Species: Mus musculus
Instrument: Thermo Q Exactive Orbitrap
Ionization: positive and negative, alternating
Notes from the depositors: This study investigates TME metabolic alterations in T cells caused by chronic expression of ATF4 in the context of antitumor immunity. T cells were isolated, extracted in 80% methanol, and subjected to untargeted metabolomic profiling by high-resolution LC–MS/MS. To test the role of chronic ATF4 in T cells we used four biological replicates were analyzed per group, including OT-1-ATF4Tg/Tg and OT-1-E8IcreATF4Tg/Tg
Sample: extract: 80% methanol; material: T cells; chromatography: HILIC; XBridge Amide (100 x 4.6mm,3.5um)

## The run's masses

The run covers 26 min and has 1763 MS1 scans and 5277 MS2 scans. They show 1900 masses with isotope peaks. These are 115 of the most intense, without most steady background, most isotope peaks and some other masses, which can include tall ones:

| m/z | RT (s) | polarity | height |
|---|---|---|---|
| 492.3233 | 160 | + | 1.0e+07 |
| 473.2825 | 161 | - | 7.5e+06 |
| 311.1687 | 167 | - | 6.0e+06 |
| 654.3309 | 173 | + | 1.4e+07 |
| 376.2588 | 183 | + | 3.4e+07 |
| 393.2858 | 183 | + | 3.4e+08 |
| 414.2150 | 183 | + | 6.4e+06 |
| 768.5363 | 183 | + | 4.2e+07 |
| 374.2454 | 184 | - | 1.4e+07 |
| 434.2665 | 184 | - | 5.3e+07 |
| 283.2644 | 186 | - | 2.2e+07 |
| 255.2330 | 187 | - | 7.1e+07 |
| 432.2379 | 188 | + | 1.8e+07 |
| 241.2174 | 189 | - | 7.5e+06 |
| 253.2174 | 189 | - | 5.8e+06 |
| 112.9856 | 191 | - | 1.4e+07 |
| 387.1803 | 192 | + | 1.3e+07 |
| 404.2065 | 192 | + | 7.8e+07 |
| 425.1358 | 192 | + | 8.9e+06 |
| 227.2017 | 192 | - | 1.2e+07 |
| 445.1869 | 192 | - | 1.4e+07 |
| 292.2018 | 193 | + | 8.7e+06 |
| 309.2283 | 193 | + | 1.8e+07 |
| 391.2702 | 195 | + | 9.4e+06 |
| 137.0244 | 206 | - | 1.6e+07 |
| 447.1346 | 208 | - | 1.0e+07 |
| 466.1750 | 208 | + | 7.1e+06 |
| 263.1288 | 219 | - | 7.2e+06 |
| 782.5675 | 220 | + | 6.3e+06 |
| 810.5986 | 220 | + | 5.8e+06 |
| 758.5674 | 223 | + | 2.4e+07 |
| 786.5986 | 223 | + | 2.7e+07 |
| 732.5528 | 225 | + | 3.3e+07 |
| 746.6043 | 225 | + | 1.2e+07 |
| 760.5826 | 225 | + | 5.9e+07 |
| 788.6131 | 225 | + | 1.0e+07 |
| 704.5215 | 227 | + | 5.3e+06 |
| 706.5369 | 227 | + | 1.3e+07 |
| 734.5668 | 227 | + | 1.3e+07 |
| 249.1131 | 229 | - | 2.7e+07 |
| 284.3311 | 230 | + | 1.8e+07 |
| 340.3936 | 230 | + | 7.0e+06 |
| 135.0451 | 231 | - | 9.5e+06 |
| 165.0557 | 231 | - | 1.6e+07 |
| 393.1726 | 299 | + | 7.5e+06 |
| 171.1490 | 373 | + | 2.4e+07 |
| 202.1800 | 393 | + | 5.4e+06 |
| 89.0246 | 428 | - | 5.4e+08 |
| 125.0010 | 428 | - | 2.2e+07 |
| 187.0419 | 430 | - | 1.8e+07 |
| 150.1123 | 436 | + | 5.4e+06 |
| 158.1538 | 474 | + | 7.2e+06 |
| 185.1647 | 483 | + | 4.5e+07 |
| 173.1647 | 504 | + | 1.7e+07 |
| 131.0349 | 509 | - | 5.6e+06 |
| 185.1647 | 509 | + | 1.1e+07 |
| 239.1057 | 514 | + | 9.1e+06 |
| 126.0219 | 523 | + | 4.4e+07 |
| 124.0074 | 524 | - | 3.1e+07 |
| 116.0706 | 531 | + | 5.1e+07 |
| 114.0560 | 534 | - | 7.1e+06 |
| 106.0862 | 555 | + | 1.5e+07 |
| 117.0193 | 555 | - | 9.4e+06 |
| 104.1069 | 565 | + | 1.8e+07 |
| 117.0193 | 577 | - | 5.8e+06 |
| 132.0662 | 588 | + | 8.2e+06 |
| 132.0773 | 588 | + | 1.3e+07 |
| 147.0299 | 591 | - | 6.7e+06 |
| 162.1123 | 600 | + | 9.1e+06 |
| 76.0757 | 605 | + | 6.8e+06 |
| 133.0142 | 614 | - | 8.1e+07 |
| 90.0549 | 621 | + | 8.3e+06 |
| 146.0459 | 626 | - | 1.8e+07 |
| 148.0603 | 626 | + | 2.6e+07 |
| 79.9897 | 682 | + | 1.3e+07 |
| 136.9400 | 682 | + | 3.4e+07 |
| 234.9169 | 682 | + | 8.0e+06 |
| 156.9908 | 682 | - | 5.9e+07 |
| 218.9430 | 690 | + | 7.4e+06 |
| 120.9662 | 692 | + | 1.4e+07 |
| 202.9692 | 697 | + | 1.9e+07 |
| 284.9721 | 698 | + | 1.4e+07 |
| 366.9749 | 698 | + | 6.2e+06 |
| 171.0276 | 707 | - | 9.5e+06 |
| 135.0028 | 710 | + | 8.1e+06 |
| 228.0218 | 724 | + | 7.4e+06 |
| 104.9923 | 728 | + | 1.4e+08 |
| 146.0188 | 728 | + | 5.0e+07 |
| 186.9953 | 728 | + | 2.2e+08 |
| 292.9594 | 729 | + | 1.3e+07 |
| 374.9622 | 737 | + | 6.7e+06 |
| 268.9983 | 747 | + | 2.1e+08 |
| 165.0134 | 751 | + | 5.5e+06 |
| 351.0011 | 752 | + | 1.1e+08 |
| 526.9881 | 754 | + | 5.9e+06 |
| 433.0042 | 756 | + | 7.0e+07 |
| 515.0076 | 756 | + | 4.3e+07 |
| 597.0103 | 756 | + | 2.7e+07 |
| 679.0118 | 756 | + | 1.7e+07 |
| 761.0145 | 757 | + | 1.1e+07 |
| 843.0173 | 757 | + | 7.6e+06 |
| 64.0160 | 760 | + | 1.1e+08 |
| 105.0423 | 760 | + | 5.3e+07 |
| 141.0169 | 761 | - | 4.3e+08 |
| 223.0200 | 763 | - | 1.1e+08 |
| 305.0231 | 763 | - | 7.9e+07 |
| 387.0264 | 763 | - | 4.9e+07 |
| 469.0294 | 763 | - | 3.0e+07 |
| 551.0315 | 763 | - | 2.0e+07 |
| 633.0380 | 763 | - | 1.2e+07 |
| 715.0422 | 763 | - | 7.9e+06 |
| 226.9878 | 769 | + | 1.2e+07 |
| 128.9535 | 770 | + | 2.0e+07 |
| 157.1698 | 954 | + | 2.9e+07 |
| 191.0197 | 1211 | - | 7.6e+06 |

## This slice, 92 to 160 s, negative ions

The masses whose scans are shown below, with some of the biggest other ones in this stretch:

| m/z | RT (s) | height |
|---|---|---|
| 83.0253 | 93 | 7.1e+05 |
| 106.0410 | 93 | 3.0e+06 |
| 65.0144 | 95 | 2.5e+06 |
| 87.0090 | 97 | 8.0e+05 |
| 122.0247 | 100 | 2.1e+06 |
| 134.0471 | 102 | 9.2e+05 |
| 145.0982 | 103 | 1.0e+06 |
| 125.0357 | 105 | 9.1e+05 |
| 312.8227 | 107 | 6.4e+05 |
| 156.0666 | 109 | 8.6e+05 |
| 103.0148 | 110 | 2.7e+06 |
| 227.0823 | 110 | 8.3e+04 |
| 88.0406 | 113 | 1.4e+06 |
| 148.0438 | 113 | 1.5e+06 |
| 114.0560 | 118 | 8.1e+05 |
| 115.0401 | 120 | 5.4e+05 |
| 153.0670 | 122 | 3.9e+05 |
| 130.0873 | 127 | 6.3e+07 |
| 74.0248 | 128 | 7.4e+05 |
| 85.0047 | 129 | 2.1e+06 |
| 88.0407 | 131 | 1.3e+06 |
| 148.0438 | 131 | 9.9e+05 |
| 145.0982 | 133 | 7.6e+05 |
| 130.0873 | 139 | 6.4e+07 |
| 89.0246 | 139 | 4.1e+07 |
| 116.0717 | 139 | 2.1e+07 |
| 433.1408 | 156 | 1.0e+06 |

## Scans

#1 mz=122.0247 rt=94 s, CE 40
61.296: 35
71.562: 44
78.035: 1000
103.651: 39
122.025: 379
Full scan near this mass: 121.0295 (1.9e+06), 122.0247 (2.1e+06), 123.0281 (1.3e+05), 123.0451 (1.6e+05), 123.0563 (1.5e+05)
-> C6H4NO2-; most likely C6H5NO2 as [M-H]-. No structure assigned. This scan alone may not settle the call. (p = 0.92).
Chance of each structure for C6H5NO2 [M-H]-: 0.32 nicotinic acid, O=C(O)c1cccnc1; 0.09 Isonicotinic acid, O=C(O)c1ccncc1; 0.59 other
Fragment ions: 122.025 C6H4NO2- (precursor); 78.035 C5H4N- (loss of CO2)

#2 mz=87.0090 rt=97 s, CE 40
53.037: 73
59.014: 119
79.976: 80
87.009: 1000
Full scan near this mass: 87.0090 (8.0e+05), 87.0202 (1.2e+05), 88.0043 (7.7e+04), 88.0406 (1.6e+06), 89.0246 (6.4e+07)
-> Ion formula probably C3H3O3-.

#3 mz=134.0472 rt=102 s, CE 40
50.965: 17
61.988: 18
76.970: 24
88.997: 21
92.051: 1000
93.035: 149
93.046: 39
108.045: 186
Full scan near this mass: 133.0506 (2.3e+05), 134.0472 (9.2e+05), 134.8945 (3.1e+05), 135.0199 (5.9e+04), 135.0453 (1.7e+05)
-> The ion is C5H4N5-. This scan alone may not settle the call. Some main peaks are unassigned, so the spectrum may be mixed.

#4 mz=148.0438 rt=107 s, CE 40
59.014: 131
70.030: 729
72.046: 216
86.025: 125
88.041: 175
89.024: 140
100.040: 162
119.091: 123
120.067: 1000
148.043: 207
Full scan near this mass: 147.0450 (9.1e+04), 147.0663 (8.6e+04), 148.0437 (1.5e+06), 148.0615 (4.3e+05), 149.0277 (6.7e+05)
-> The ion is C5H10NO2S-. (p = 0.94).
Fragment ions: 148.043 C5H10NO2S- (precursor); 100.040 C4H6NO2- (loss of CH4S); 88.041 C3H6NO2- (loss of C2H4S); 86.025 C3H4NO2- (loss of C2H6S); 72.046 C3H6NO- (loss of C2H4OS); 70.030 C3H4NO- (loss of C2H6OS); 59.014 C2H3O2- (loss of C3H7NS)

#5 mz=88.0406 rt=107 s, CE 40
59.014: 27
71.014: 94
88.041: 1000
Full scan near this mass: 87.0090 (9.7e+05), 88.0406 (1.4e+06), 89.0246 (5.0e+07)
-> Tentatively Alanine, CC(N)C(=O)O or a related isomer (C3H7NO2, [M-H]-). (p = 0.53).
Chance of each structure for C3H7NO2 [M-H]-: 0.41 Alanine, CC(N)C(=O)O; 0.06 beta-Alanine, NCCC(=O)O; 0.53 other
Fragment ions: 88.041 C3H6NO2- (precursor); 71.014 C3H3O2- (loss of NH3); 59.014 C2H3O2- (loss of CH3N)

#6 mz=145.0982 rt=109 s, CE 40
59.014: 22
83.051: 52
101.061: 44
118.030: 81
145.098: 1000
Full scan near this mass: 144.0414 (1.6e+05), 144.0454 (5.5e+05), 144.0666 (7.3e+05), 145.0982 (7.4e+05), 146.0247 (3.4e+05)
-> C6H13N2O2-; most likely C6H14N2O2 as [M-H]-. No structure assigned. (p = 0.73).
Fragment ions: 145.098 C6H13N2O2- (precursor); 101.061 C5H9O2- (loss of CH4N2); 83.051 C5H7O- (loss of CH6N2O); 59.014 C2H3O2- (loss of C4H10N2)

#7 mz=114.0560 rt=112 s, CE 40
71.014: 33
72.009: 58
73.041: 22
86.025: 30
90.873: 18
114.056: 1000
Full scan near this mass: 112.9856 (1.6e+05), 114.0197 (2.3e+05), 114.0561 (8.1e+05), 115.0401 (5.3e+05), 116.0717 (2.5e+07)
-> C5H8NO2-; most likely C5H9NO2 as [M-H]-. No structure assigned. (p = 0.89).
Fragment ions: 114.056 C5H8NO2- (precursor); 86.025 C3H4NO2- (loss of C2H4); 72.009 C2H2NO2- (loss of C3H6); 71.014 C3H3O2- (loss of C2H5N)

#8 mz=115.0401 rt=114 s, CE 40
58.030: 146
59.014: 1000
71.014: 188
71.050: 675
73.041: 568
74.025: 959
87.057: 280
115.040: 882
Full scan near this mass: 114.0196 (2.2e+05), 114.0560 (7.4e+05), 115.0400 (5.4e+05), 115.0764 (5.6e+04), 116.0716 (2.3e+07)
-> C5H7O3-; most likely C5H8O3 as [M-H]-. No structure assigned.

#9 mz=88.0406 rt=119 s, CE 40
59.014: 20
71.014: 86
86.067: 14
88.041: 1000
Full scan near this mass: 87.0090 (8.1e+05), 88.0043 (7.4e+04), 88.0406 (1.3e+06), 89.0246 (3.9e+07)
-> C3H6NO2-; most likely C3H7NO2 as [M-H]-. No structure assigned. (p = 0.74).
Chance of each structure for C3H7NO2 [M-H]-: 0.07 Alanine, CC(N)C(=O)O; 0.03 3-amino-2-hydroxypropanal, NCC(O)C=O (in silico); 0.03 hydroxy acetone oxime, CC(CO)=NO; 0.87 other
Fragment ions: 88.041 C3H6NO2- (precursor); 71.014 C3H3O2- (loss of NH3); 59.014 C2H3O2- (loss of CH3N)

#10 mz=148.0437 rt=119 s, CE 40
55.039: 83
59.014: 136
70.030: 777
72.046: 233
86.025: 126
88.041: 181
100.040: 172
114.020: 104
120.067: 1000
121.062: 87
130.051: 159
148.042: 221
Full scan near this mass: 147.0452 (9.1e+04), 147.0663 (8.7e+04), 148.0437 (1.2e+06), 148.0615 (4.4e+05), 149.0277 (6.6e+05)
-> The ion is C5H10NO2S-. (p = 0.94).
Fragment ions: 148.042 C5H10NO2S- (precursor); 100.040 C4H6NO2- (loss of CH4S); 88.041 C3H6NO2- (loss of C2H4S); 86.025 C3H4NO2- (loss of C2H6S); 72.046 C3H6NO- (loss of C2H4OS); 70.030 C3H4NO- (loss of C2H6OS); 59.014 C2H3O2- (loss of C3H7NS)

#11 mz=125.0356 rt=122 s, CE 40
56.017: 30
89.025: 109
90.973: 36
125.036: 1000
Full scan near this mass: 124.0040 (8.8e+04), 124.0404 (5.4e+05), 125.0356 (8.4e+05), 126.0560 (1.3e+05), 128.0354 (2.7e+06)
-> Ion formula probably C5H5N2O2-.

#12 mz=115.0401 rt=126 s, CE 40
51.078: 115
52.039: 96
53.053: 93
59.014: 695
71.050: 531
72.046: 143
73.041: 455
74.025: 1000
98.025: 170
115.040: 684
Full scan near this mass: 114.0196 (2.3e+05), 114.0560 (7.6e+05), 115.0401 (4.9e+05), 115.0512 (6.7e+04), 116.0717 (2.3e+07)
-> C5H7O3-; most likely C5H8O3 as [M-H]-. No structure assigned.

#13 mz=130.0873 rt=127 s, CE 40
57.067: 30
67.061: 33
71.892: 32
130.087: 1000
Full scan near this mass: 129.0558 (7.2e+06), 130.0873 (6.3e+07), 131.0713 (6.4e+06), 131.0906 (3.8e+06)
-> The ion is C6H12NO2-.

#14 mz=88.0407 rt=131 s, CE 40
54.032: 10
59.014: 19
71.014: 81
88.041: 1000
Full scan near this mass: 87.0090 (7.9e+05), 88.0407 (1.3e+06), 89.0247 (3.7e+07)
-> Ion formula probably C3H6NO2-. (p = 0.84).
Fragment ions: 88.041 C3H6NO2- (precursor); 71.014 C3H3O2- (loss of NH3); 59.014 C2H3O2- (loss of CH3N)

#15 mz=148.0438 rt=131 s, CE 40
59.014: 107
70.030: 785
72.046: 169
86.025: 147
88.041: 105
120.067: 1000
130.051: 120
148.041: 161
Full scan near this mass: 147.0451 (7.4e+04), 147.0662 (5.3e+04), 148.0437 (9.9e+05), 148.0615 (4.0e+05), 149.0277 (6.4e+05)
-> The ion is C5H10NO2S-. (p = 0.94).
Fragment ions: 88.041 C3H6NO2- (loss of C2H4S); 86.025 C3H4NO2- (loss of C2H6S); 72.046 C3H6NO- (loss of C2H4OS); 70.030 C3H4NO- (loss of C2H6OS); 59.014 C2H3O2- (loss of C3H7NS)

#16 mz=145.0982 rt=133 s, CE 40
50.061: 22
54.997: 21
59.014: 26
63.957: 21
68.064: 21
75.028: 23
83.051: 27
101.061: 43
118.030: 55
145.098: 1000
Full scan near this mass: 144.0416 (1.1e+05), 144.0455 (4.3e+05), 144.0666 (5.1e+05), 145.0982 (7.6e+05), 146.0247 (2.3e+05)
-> The ion is C6H13N2O2-. This scan alone may not settle the call.

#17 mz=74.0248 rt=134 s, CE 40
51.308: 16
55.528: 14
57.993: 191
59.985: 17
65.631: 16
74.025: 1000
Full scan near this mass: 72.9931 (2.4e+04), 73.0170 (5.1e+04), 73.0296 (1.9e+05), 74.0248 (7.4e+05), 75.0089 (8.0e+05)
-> C2H4NO2-; most likely C2H5NO2 as [M-H]-. No structure assigned. (p = 0.96).
Chance of each structure for C2H5NO2 [M-H]-: 0.51 Acetohydroxamic acid, CC(=O)NO; 0.49 other
Fragment ions: 74.025 C2H4NO2- (precursor); 57.993 CNO2- (loss of CH4)

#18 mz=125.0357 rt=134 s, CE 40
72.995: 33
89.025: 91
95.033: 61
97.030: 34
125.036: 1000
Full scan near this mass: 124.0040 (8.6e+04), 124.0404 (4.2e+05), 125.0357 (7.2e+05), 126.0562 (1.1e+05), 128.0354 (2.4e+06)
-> The ion is C5H5N2O2-. This scan alone may not settle the call.

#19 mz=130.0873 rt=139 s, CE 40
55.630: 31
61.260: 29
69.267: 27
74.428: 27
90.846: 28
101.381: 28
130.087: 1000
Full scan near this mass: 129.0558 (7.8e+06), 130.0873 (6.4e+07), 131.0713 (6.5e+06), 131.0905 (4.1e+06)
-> Ion formula probably C6H12NO2-. This scan alone may not settle the call.

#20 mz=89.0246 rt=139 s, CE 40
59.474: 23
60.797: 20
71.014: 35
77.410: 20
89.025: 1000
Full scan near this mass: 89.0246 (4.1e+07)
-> The ion is C3H5O3-. May be an in-source fragment.

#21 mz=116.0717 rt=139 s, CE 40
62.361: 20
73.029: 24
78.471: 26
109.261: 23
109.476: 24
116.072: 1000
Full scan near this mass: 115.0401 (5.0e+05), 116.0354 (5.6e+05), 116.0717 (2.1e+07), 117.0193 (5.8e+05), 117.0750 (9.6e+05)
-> The ion is C5H10NO2-. This scan alone may not settle the call.

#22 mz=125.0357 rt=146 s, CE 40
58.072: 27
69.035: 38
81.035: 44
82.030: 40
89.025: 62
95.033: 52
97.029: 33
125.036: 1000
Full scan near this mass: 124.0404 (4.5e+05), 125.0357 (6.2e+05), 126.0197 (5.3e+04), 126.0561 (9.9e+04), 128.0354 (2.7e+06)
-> The ion is C5H5N2O2-. This scan alone may not settle the call.

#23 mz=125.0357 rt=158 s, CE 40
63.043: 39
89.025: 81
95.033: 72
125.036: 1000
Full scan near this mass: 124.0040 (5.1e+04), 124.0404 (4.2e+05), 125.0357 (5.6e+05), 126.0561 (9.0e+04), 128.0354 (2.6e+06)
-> Ion formula probably C5H5N2O2-. This scan alone may not settle the call.

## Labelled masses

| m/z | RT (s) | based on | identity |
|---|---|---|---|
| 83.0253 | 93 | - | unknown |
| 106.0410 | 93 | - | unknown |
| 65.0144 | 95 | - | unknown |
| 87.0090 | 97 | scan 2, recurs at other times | tentatively C3H3O3- (perhaps background, or a peak's tail) |
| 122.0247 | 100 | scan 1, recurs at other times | probably C6H5NO2 [M-H]- (perhaps background, or a peak's tail) |
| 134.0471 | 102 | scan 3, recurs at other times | probably C5H4N5- (the spectrum may be mixed) (perhaps background, or a peak's tail) |
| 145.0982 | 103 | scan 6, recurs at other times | probably C6H14N2O2 [M-H]- (perhaps background, or a peak's tail) |
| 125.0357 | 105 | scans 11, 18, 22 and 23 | tentatively C5H5N2O2- |
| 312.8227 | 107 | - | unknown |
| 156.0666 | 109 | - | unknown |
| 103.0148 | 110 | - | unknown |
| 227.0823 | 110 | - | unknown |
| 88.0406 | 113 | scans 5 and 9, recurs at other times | tentatively Alanine or an isomer, C3H7NO2 [M-H]- (perhaps background, or a peak's tail) |
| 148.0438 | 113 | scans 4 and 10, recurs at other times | C5H10NO2S- (perhaps background, or a peak's tail) |
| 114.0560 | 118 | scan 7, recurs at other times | probably C5H9NO2 [M-H]- (perhaps background, or a peak's tail) |
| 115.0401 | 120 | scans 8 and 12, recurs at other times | probably C5H8O3 [M-H]- (perhaps background, or a peak's tail) |
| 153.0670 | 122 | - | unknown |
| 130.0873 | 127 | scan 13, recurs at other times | probably C6H12NO2- (perhaps background, or a peak's tail) |
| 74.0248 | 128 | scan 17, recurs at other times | probably C2H5NO2 [M-H]- (perhaps background, or a peak's tail) |
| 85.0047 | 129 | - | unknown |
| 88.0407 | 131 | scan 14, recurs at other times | tentatively C3H6NO2- (perhaps background, or a peak's tail) |
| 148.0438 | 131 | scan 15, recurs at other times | C5H10NO2S- (perhaps background, or a peak's tail) |
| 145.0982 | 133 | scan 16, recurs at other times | probably C6H13N2O2- (perhaps background, or a peak's tail) |
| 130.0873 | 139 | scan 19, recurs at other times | tentatively C6H12NO2- (perhaps background, or a peak's tail) |
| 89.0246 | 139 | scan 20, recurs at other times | probably C3H5O3- (perhaps background, or a peak's tail) |
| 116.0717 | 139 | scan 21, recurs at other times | probably C5H10NO2- (perhaps background, or a peak's tail) |
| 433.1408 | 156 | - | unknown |